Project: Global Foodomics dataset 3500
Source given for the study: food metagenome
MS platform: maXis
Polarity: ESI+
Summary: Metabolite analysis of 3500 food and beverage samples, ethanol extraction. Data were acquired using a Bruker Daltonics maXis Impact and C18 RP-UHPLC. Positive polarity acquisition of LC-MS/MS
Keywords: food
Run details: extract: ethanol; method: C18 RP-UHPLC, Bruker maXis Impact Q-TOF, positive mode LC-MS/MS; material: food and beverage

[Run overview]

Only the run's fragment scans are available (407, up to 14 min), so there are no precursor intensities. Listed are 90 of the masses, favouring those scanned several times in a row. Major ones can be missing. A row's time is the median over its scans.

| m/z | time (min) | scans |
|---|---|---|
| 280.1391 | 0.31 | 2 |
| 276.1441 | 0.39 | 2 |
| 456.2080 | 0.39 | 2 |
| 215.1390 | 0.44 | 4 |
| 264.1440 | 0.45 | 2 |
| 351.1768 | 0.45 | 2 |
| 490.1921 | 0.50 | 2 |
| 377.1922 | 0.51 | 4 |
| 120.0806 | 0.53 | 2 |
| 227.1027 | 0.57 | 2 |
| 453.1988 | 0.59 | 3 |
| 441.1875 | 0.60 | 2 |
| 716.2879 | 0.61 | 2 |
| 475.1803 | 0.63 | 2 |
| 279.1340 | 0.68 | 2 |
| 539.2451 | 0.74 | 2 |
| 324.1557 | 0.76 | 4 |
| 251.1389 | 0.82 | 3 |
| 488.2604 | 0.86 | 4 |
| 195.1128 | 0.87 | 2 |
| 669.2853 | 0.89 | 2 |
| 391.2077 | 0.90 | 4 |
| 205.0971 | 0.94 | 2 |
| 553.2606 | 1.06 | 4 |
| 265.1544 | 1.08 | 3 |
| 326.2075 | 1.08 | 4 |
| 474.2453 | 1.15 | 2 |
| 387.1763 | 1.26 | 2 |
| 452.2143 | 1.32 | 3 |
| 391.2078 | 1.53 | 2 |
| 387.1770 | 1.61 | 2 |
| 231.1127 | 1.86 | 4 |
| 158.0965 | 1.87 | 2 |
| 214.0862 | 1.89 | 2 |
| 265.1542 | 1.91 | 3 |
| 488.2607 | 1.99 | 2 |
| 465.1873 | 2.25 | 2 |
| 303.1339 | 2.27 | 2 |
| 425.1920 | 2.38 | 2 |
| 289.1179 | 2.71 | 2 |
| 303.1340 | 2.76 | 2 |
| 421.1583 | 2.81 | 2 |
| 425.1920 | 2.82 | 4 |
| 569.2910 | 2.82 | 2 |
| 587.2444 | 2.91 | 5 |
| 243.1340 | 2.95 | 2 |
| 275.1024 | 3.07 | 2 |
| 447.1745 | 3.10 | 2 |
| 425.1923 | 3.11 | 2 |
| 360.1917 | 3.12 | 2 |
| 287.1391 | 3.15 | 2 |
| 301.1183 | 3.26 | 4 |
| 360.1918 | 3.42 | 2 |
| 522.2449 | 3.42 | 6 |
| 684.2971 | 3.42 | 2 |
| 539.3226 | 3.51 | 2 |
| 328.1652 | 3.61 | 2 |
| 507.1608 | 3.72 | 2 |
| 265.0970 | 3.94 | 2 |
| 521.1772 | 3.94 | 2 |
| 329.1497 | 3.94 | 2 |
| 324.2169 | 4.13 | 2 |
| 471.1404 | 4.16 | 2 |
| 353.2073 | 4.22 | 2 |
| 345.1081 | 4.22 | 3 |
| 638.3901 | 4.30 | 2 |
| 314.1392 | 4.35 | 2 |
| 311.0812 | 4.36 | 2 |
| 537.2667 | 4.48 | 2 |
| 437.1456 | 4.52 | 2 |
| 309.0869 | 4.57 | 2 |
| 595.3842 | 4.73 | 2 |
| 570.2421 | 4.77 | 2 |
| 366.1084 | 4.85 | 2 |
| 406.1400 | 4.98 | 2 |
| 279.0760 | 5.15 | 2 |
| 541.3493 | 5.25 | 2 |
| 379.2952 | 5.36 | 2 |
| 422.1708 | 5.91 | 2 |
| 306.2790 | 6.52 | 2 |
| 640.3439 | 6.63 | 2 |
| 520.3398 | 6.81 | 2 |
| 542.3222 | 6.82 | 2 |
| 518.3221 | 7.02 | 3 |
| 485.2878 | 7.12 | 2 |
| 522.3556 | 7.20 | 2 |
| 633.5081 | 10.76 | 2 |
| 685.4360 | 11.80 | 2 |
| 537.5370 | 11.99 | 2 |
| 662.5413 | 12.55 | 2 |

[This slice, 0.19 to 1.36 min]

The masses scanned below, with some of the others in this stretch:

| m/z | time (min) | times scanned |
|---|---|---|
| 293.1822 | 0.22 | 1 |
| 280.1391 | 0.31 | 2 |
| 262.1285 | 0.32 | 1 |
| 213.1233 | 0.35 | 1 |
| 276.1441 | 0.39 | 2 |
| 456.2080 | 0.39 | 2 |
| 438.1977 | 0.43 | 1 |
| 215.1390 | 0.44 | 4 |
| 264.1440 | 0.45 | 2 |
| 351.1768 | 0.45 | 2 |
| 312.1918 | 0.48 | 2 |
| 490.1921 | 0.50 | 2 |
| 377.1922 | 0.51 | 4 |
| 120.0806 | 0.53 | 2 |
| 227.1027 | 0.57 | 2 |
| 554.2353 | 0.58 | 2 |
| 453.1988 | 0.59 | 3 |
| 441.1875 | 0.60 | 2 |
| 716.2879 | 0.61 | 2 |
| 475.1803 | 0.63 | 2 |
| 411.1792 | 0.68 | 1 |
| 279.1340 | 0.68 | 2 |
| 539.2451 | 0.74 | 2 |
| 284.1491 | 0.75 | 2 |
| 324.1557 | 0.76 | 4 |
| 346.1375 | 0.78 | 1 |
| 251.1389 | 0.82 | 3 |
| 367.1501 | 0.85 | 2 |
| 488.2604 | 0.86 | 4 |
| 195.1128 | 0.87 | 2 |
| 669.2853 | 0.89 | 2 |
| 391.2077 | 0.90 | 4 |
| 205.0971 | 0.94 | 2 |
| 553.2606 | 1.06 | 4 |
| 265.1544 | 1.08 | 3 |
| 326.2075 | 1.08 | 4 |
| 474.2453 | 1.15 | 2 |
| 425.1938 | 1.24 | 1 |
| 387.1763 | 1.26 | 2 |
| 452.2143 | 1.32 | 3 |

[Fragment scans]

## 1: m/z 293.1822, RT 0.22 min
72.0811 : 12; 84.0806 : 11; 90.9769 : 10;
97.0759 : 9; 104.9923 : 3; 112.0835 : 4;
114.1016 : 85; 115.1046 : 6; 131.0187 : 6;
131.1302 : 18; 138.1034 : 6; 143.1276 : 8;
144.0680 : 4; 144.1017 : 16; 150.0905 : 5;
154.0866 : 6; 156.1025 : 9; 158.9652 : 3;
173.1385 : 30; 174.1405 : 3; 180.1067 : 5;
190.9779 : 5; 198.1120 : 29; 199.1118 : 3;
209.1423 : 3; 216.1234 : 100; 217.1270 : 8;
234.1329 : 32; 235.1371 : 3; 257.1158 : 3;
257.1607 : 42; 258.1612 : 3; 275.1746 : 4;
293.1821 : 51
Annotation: Ion C11H25N4O5+, likely [M+H]+ of C11H24N4O5; structure open. (p = 0.91).
Structure candidates for C11H24N4O5 [M+H]+, most likely first:
  NC(N)=NCCCCNCC(=O)C(O)C(O)C(O)CO (in silico) 0.06
  NC(N)=NCCCCNC(C=O)C(O)C(O)C(O)CO (in silico) 0.05
  none of these 0.89
Peak formulas, by exact mass:
  72.0811: C4H10N+
  84.0806: C5H10N+
  97.0759: C5H9N2+
  114.1016: C5H12N3+
  144.1017: C7H14NO2+
  150.0905: C9H12NO+
  154.0866: C8H12NO2+
  156.1025: C8H14NO2+
  198.1120: C10H16NO3+
  216.1234: C10H18NO4+ (loss of CH7N3O)
  234.1329: C10H20NO5+ (loss of CH5N3)
  257.1607: C11H21N4O3+ (loss of 2 H2O)
  293.1821: C11H25N4O5+ precursor

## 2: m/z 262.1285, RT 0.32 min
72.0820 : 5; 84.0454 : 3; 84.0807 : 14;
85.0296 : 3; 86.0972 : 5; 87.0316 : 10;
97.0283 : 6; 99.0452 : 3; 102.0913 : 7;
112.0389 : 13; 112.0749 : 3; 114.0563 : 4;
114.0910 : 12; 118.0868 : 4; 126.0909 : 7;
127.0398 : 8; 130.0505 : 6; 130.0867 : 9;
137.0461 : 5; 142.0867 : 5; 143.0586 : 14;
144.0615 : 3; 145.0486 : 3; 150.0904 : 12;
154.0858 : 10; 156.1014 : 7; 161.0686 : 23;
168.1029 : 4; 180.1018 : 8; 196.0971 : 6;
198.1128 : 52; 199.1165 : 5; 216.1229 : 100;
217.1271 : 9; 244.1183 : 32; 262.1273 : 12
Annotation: Composition C11H20NO6+; not identified further. (p = 0.99).
Peak formulas, by exact mass:
  84.0807: C5H10N+
  86.0972: C5H12N+
  97.0283: C5H5O2+
  102.0913: C5H12NO+
  112.0389: C5H6NO2+
  114.0910: C6H12NO+
  126.0909: C7H12NO+
  127.0398: C6H7O3+
  130.0505: C5H8NO3+
  130.0867: C6H12NO2+
  142.0867: C7H12NO2+
  150.0904: C9H12NO+
  154.0858: C8H12NO2+
  156.1014: C8H14NO2+
  180.1018: C10H14NO2+
  196.0971: C10H14NO3+
  198.1128: C10H16NO3+ (loss of CH2O2 + H2O)
  216.1229: C10H18NO4+ (loss of CH2O2)
  244.1183: C11H18NO5+ (loss of H2O)
  262.1273: C11H20NO6+ precursor

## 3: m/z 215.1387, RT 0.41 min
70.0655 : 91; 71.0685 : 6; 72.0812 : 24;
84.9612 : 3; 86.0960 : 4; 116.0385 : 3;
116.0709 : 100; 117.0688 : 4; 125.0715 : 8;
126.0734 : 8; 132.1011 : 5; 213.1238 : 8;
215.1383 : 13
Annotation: Ion C10H19N2O3+, likely [M+H]+ of C10H18N2O3; structure open. (p = 0.99).
Peak formulas, by exact mass:
  70.0655: C4H8N+
  72.0812: C4H10N+
  86.0960: C5H12N+
  116.0709: C5H10NO2+ (loss of C5H9NO)
  125.0715: C6H9N2O+ (loss of C4H10O2)
  132.1011: C6H14NO2+ (loss of C4H5NO)
  215.1383: C10H19N2O3+ precursor

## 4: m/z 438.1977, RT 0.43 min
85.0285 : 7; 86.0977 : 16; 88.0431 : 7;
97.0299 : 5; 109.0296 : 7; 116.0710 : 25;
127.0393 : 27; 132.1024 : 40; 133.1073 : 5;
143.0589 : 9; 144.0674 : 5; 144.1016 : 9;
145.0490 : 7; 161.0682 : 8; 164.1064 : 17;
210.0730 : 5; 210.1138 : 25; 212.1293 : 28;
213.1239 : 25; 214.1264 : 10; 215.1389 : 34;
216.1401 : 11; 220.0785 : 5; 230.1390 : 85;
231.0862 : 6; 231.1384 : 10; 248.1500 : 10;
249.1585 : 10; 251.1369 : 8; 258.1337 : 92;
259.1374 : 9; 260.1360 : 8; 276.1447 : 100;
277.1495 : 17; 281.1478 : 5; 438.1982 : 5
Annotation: Composition C18H32NO11+; not identified further. (p = 0.92).
Structure candidates for C18H33NO12 [M+H-H2O]+, most likely first:
  CC(C)CC(NCC1(O)OC(CO)C(OC2OC(CO)C(O)C(O)C2O)C1O)C(=O)O 0.10
  CC(C)CC(NCC1(O)OCC(O)C(OC2OC(CO)C(O)C(O)C2O)C1O)C(=O)O 0.04
  none of these 0.86
Peak formulas, by exact mass:
  85.0285: C4H5O2+
  116.0710: C5H10NO2+
  127.0393: C6H7O3+
  132.1024: C6H14NO2+
  144.1016: C7H14NO2+
  145.0490: C6H9O4+
  164.1064: C10H14NO+
  230.1390: C11H20NO4+
  231.0862: C10H15O6+
  231.1384: C15H19O2+
  248.1500: C11H22NO5+
  258.1337: C12H20NO5+
  276.1447: C12H22NO6+
  438.1982: C18H32NO11+ precursor

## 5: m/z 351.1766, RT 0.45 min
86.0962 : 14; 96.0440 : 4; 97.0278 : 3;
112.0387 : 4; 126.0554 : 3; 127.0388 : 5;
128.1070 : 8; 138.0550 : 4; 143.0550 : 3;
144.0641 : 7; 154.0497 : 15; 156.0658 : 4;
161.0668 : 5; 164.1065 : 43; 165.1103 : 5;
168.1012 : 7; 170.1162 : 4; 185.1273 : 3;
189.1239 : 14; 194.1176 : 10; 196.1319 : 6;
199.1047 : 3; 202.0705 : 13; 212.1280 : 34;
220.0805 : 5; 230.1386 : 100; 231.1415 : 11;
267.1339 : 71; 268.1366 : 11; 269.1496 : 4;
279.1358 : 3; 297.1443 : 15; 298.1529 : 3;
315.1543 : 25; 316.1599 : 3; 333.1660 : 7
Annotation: Ion C14H27N2O8+, likely [M+H]+ of C14H26N2O8; structure open. (p = 0.99).
Structure candidates for C14H26N2O8 [M+H]+, most likely first:
  CC(C)CC(NCC(=O)C(O)C(O)C(O)CO)C(=O)NCC(=O)O (in silico) 0.10
  CCC(C)C(NCC(=O)C(O)C(O)C(O)CO)C(=O)NCC(=O)O (in silico) 0.04
  none of these 0.86
Peak formulas, by exact mass:
  86.0962: C5H12N+
  127.0388: C6H7O3+
  128.1070: C7H14NO+
  154.0497: C7H8NO3+
  164.1065: C10H14NO+
  168.1012: C9H14NO2+
  189.1239: C8H17N2O3+
  194.1176: C11H16NO2+
  202.0705: C8H12NO5+
  212.1280: C11H18NO3+
  220.0805: C8H14NO6+
  230.1386: C11H20NO4+
  267.1339: C13H19N2O4+
  269.1496: C13H21N2O4+
  297.1443: C14H21N2O5+ (loss of 3 H2O)
  315.1543: C14H23N2O6+ (loss of 2 H2O)
  333.1660: C14H25N2O7+ (loss of H2O)

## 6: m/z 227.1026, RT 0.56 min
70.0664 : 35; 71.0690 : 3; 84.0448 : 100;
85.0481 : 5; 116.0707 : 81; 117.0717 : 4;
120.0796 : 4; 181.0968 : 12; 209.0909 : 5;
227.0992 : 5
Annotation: [M+H]+, C10H14N2O4, O=C1CCC(C(=O)N2CCCC2C(=O)O)N1, PyroGlu-Pro [level 2].
Peak formulas, by exact mass:
  84.0448: C4H6NO+ (piece *C1CCC(=O)N1)
  116.0707: C5H10NO2+
  181.0968: C9H13N2O2+ (loss of CH2O2)
  209.0909: C10H13N2O3+ (loss of H2O)

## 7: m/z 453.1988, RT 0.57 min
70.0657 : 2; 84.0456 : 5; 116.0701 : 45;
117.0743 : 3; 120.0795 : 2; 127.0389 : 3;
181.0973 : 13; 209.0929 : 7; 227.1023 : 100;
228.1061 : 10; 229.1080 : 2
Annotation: Elutes with scan 6, and the two masses fit one molecule, C10H14N2O4, as [M+H]+ there and [2M+H]+ here. The ion is then C20H29N4O8+.
Peak formulas, by exact mass:
  116.0701: C5H10NO2+
  181.0973: C9H13N2O2+
  227.1023: C10H15N2O4+

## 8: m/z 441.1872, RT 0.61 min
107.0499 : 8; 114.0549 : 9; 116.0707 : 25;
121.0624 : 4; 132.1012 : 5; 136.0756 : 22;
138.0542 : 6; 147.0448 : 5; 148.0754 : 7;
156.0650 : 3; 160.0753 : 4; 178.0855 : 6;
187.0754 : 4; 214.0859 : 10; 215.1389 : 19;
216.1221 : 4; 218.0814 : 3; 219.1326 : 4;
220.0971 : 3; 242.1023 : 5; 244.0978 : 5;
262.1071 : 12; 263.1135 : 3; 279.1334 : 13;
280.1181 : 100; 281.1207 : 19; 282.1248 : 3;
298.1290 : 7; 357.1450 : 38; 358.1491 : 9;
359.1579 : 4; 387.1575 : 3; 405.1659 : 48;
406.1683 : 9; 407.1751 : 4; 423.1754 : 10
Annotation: Ion C20H29N2O9+, likely [M+H]+ of C20H28N2O9; structure open. (p = 0.95).
Structure candidates for C20H28N2O9 [M+H]+, most likely first:
  O=C(CNC(Cc1ccc(O)cc1)C(=O)N1CCCC1C(=O)O)C(O)C(O)C(O)CO (in silico) 0.07
  O=C(O)C1CCCN1C(=O)C(Cc1ccc(O)cc1)NCC1(O)OC(CO)C(O)C1O (in silico) 0.06
  none of these 0.87
Peak formulas, by exact mass:
  107.0499: C7H7O+
  114.0549: C5H8NO2+
  116.0707: C5H10NO2+
  132.1012: C6H14NO2+
  136.0756: C8H10NO+
  138.0542: C7H8NO2+
  147.0448: C9H7O2+
  148.0754: C9H10NO+
  178.0855: C10H12NO2+
  187.0754: C12H11O2+
  214.0859: C13H12NO2+
  215.1389: C10H19N2O3+
  242.1023: C11H16NO5+
  262.1071: C14H16NO4+
  279.1334: C14H19N2O4+
  280.1181: C14H18NO5+
  298.1290: C14H20NO6+
  357.1450: C19H21N2O5+
  405.1659: C20H25N2O7+ (loss of 2 H2O)
  423.1754: C20H27N2O8+ (loss of H2O)

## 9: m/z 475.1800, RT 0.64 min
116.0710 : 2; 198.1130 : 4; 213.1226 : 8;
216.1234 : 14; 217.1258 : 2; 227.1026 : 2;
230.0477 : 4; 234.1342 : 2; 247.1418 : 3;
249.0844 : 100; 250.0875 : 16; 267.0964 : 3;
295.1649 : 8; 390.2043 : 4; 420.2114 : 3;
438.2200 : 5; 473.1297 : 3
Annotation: Appears at about the same time as scan 6, and together they fit one molecule, C10H14N2O4, as [M+H]+ there and [2M+Na]+ here. The ion is then C20H28N4NaO8+.
Peak formulas, by exact mass:
  213.1226: C10H17N2O3+
  216.1234: C10H18NO4+
  249.0844: C10H14N2NaO4+
  295.1649: C15H23N2O4+

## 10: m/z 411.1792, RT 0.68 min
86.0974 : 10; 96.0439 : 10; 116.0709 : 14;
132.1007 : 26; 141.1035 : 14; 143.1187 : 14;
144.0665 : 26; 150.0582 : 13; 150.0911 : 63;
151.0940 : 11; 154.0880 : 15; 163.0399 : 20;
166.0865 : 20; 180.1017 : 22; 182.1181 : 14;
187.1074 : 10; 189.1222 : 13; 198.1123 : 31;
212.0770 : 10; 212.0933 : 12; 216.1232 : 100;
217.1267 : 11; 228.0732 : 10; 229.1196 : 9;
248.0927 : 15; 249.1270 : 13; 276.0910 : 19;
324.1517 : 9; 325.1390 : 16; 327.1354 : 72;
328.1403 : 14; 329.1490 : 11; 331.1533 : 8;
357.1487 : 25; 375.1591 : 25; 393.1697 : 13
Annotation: Ion C16H31N2O8S+, likely [M+H]+ of C16H30N2O8S; structure open. (p = 0.84).
Structure candidates for C16H30N2O8S [M+H]+, most likely first:
  CSCCC(NC(=O)C(NCC(=O)C(O)C(O)C(O)CO)C(C)C)C(=O)O (in silico) 0.09
  CSCCC(NC(=O)C(NCC1(O)OCC(O)C(O)C1O)C(C)C)C(=O)O (in silico) 0.04
  none of these 0.87
Peak formulas, by exact mass:
  96.0439: C5H6NO+
  116.0709: C5H10NO2+
  143.1187: C7H15N2O+
  150.0582: C5H12NO2S+
  150.0911: C9H12NO+
  166.0865: C9H12NO2+
  180.1017: C10H14NO2+
  182.1181: C10H16NO2+
  187.1074: C8H15N2O3+
  198.1123: C10H16NO3+
  212.0770: C6H14NO7+
  212.0933: C13H12N2O+•
  216.1232: C10H18NO4+
  249.1270: C10H21N2O3S+
  325.1390: C15H21N2O6+
  331.1533: C11H27N2O7S+ (loss of C5H4O)
  357.1487: C16H25N2O5S+ (loss of 3 H2O)
  375.1591: C16H27N2O6S+ (loss of 2 H2O)
  393.1697: C16H29N2O7S+ (loss of H2O)

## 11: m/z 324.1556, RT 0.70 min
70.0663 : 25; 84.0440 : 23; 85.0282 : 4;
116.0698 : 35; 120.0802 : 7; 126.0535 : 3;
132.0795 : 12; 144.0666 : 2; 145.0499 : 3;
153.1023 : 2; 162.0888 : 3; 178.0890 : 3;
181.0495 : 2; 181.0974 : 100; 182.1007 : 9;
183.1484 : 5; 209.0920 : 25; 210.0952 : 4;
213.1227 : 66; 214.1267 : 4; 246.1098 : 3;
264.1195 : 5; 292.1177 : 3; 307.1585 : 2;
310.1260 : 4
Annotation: Ion C15H22N3O5+, likely [M+H]+ of C15H21N3O5; structure open. (p = 0.97).
Structure candidates, most likely first:
  O=C1CCC(C(=O)N2CCCC2C(=O)N2CCCC2C(=O)O)N1 as [M+H]+ (in silico) 0.19
  Glu-Pro-Pro, NC(CCC(=O)O)C(=O)N1CCCC1C(=O)N1CCCC1C(=O)O as [M+H-H2O]+ 0.04
  none of these 0.77
Peak formulas, by exact mass:
  84.0440: C4H6NO+
  85.0282: C4H5O2+
  116.0698: C5H10NO2+
  120.0802: C8H10N+
  181.0974: C9H13N2O2+
  183.1484: C10H19N2O+
  209.0920: C10H13N2O3+
  213.1227: C10H17N2O3+

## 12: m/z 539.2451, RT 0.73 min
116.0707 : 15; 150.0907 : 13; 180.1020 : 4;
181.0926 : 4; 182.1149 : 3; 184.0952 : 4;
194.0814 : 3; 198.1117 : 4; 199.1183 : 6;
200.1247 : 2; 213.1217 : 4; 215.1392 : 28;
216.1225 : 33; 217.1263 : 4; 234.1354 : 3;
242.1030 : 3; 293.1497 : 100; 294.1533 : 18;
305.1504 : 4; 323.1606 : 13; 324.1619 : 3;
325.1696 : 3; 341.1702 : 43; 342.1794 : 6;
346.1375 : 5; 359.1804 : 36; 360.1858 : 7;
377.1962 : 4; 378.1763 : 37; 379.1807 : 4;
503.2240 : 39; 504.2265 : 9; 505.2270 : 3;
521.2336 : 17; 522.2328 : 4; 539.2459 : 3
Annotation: Ion C22H39N2O13+, likely [M+H]+ of C22H38N2O13; structure open. (p = 0.89).
Peak formulas, by exact mass:
  116.0707: C5H10NO2+
  150.0907: C9H12NO+
  180.1020: C10H14NO2+
  198.1117: C10H16NO3+
  215.1392: C10H19N2O3+
  216.1225: C10H18NO4+
  293.1497: C15H21N2O4+
  341.1702: C16H25N2O6+
  359.1804: C16H27N2O7+
  378.1763: C16H28NO9+
  503.2240: C22H35N2O11+ (loss of 2 H2O)
  521.2336: C22H37N2O12+ (loss of H2O)
  539.2459: C22H39N2O13+ precursor

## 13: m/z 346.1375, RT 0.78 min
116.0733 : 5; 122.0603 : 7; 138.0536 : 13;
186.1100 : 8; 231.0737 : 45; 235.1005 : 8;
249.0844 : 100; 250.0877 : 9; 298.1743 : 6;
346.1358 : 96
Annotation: Elutes with scan 11, and the two masses fit one molecule, C15H21N3O5, as [M+H]+ there and [M+Na]+ here. That would make the ion C15H21N3NaO5+.
Peak formulas, by exact mass:
  122.0603: C7H8NO+
  186.1100: C7H17NNaO3+
  231.0737: C10H12N2NaO3+
  249.0844: C10H14N2NaO4+ (loss of C5H7NO)
  346.1358: C15H21N3NaO5+ precursor

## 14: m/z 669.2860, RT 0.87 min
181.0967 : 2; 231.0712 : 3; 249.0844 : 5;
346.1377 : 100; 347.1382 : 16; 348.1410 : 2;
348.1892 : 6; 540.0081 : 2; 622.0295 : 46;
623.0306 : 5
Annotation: Ion C30H42N6NaO10+, likely [2M+Na]+ of C15H21N3O5; structure open. This ion alone may not settle the call. (p = 0.92).
Peak formulas, by exact mass:
  249.0844: C10H14N2NaO4+
  346.1377: C15H21N3NaO5+
  348.1892: C16H27N3NaO4+

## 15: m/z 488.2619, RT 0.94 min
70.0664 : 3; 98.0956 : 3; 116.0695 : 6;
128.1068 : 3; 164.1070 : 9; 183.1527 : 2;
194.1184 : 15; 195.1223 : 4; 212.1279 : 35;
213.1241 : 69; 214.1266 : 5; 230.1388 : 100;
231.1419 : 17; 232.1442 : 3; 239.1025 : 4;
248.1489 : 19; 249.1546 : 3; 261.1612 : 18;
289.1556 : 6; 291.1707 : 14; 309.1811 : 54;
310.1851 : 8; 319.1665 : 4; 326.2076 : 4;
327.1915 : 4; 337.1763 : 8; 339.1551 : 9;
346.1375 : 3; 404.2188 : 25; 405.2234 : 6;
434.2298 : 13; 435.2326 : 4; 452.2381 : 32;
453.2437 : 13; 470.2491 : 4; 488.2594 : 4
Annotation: Ion C22H38N3O9+, likely [M+H]+ of C22H37N3O9; structure open. (p = 0.83).
Structure candidates for C22H37N3O9 [M+H]+, most likely first:
  CC(C)CC(NCC(=O)C(O)C(O)C(O)CO)C(=O)N1CCCC1C(=O)N1CCCC1C(=O)O (in silico) 0.09
  CCC(C)C(NCC(=O)C(O)C(O)C(O)CO)C(=O)N1CCCC1C(=O)N1CCCC1C(=O)O (in silico) 0.05
  none of these 0.86
Peak formulas, by exact mass:
  164.1070: C10H14NO+
  194.1184: C11H16NO2+
  212.1279: C11H18NO3+
  213.1241: C10H17N2O3+
  230.1388: C11H20NO4+
  248.1489: C11H22NO5+
  291.1707: C16H23N2O3+
  309.1811: C16H25N2O4+
  326.2076: C16H28N3O4+
  337.1763: C17H25N2O5+
  339.1551: C16H23N2O6+
  404.2188: C21H30N3O5+
  434.2298: C22H32N3O6+ (loss of 3 H2O)
  452.2381: C22H34N3O7+ (loss of 2 H2O)
  470.2491: C22H36N3O8+ (loss of H2O)
  488.2594: C22H38N3O9+ precursor

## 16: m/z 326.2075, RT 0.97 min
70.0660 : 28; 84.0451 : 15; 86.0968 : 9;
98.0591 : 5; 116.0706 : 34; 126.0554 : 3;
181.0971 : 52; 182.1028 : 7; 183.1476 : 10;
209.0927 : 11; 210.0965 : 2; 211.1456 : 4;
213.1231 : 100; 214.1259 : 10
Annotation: Ion C16H28N3O4+, likely [M+H]+ of C16H27N3O4; structure open. (p = 1.00).
Structure candidates for C16H27N3O4 [M+H]+, most likely first:
  Ile-Pro-Pro, CCC(C)C(N)C(=O)N1CCCC1C(=O)N1CCCC1C(=O)O 0.20
  Leu-Pro-Pro, CC(C)CC(N)C(=O)N1CCCC1C(=O)N1CCCC1C(=O)O 0.13
  none of these 0.67
Peak formulas, by exact mass:
  70.0660: C4H8N+
  84.0451: C4H6NO+
  86.0968: C5H12N+
  98.0591: C5H8NO+
  116.0706: C5H10NO2+
  181.0971: C9H13N2O2+
  209.0927: C10H13N2O3+
  213.1231: C10H17N2O3+

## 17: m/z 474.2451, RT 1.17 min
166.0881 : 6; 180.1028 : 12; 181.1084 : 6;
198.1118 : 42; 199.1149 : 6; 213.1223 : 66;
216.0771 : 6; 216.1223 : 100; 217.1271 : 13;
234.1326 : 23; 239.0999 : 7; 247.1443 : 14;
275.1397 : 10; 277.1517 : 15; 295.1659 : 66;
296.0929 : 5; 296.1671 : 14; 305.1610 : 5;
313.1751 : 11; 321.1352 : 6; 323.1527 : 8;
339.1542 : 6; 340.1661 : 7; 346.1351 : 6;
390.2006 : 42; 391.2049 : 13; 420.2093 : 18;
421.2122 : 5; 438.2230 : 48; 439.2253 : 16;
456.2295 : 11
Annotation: Ion C21H36N3O9+, likely [M+H]+ of C21H35N3O9; structure open. (p = 0.94).
Structure candidates for C21H35N3O9 [M+H]+, most likely first:
  CC(C)C(NCC(=O)C(O)C(O)C(O)CO)C(=O)N1CCCC1C(=O)N1CCCC1C(=O)O (in silico) 0.21
  none of these 0.79
Peak formulas, by exact mass:
  198.1118: C10H16NO3+
  213.1223: C10H17N2O3+
  216.0771: C11H10N3O2+
  216.1223: C10H18NO4+
  234.1326: C10H20NO5+
  247.1443: C14H19N2O2+
  295.1659: C15H23N2O4+
  313.1751: C15H25N2O5+
  339.1542: C16H23N2O6+
  340.1661: C19H22N3O3+
  390.2006: C20H28N3O5+
  420.2093: C18H32N2O9+•
  438.2230: C21H32N3O7+ (loss of 2 H2O)

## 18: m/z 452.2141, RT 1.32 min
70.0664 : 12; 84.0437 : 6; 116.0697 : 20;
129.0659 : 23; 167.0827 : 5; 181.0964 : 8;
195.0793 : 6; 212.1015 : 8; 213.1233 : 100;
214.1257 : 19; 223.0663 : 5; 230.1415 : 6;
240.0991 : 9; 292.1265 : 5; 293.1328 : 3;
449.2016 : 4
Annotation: Ion C20H30N5O7+, likely [M+H]+ of C20H29N5O7; structure open. (p = 0.99).
Structure candidates for C20H29N5O7 [M+H]+, most likely first:
  NC(=O)CCC(NC(=O)C1CCC(=O)N1)C(=O)N1CCCC1C(=O)N1CCCC1C(=O)O (in silico) 0.21
  none of these 0.79
Peak formulas, by exact mass:
  84.0437: C4H6NO+
  116.0697: C5H10NO2+
  129.0659: C5H9N2O2+
  181.0964: C9H13N2O2+
  213.1233: C10H17N2O3+
  223.0663: C5H11N4O6+

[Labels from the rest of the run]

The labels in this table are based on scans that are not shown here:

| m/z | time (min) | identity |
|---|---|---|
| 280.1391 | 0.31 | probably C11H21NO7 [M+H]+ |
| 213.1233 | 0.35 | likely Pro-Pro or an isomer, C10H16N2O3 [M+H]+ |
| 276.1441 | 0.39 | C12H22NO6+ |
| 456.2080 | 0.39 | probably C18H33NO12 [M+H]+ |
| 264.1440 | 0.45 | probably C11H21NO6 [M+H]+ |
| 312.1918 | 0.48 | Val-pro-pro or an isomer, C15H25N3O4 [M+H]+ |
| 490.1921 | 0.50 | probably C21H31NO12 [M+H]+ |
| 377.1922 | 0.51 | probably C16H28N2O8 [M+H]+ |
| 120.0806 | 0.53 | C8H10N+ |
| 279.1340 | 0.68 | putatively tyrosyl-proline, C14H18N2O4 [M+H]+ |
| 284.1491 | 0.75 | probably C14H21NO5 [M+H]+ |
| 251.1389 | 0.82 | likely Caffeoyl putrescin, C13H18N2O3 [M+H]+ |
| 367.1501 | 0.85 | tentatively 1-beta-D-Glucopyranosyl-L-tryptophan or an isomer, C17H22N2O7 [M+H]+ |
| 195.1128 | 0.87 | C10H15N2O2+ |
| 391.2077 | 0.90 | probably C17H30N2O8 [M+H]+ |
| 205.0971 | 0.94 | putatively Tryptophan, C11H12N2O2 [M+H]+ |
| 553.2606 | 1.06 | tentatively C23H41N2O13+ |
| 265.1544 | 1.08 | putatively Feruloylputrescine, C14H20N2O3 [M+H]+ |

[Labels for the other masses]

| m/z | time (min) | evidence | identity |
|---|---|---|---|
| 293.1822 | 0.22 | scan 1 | probably C11H24N4O5 [M+H]+ |
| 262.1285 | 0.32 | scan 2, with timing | probably [M+H-H2O]+ of the molecule that gives 280.1391 (C11H21NO7) |
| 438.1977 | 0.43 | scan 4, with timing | probably [M+H-H2O]+ of the molecule that gives 456.2080 (C18H33NO12) |
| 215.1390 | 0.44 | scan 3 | probably C10H18N2O3 [M+H]+ |
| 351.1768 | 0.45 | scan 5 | probably C14H26N2O8 [M+H]+ |
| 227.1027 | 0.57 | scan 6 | putatively PyroGlu-Pro, C10H14N2O4 [M+H]+ |
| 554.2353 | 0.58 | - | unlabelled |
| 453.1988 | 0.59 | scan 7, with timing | probably [2M+H]+ of the molecule that gives 227.1027 (putatively PyroGlu-Pro) |
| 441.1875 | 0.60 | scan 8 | probably C20H28N2O9 [M+H]+ |
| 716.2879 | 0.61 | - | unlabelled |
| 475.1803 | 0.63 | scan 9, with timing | probably [2M+Na]+ of the molecule that gives 227.1027 (putatively PyroGlu-Pro) |
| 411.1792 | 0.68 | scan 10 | probably C16H30N2O8S [M+H]+ |
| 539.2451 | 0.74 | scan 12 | probably C22H38N2O13 [M+H]+ |
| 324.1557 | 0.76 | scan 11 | probably C15H21N3O5 [M+H]+ |
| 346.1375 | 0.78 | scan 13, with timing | probably [M+Na]+ of the molecule that gives 324.1557 (C15H21N3O5) |
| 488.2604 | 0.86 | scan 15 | probably C22H37N3O9 [M+H]+ |
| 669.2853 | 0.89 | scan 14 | probably C15H21N3O5 [2M+Na]+ |
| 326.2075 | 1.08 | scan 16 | probably C16H27N3O4 [M+H]+ |
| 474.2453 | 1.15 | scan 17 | probably C21H35N3O9 [M+H]+ |
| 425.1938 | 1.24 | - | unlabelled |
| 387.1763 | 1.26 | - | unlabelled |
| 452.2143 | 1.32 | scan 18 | probably C20H29N5O7 [M+H]+ |

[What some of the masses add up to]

- At 0.31 min, 2 masses probably come from one molecule, C11H21NO7: 280.1391 [M+H]+ and 262.1285 [M+H-H2O]+.
- At 0.39 min, 2 masses probably come from one molecule, C18H33NO12: 456.2080 [M+H]+ and 438.1977 [M+H-H2O]+.
- At 0.57 min, 3 masses probably come from one molecule, putatively PyroGlu-Pro (C10H14N2O4): 227.1027 [M+H]+, 453.1988 [2M+H]+ and 475.1803 [2M+Na]+.
- At 0.76 min, 2 masses probably come from one molecule, C15H21N3O5: 324.1557 [M+H]+ and 346.1375 [M+Na]+.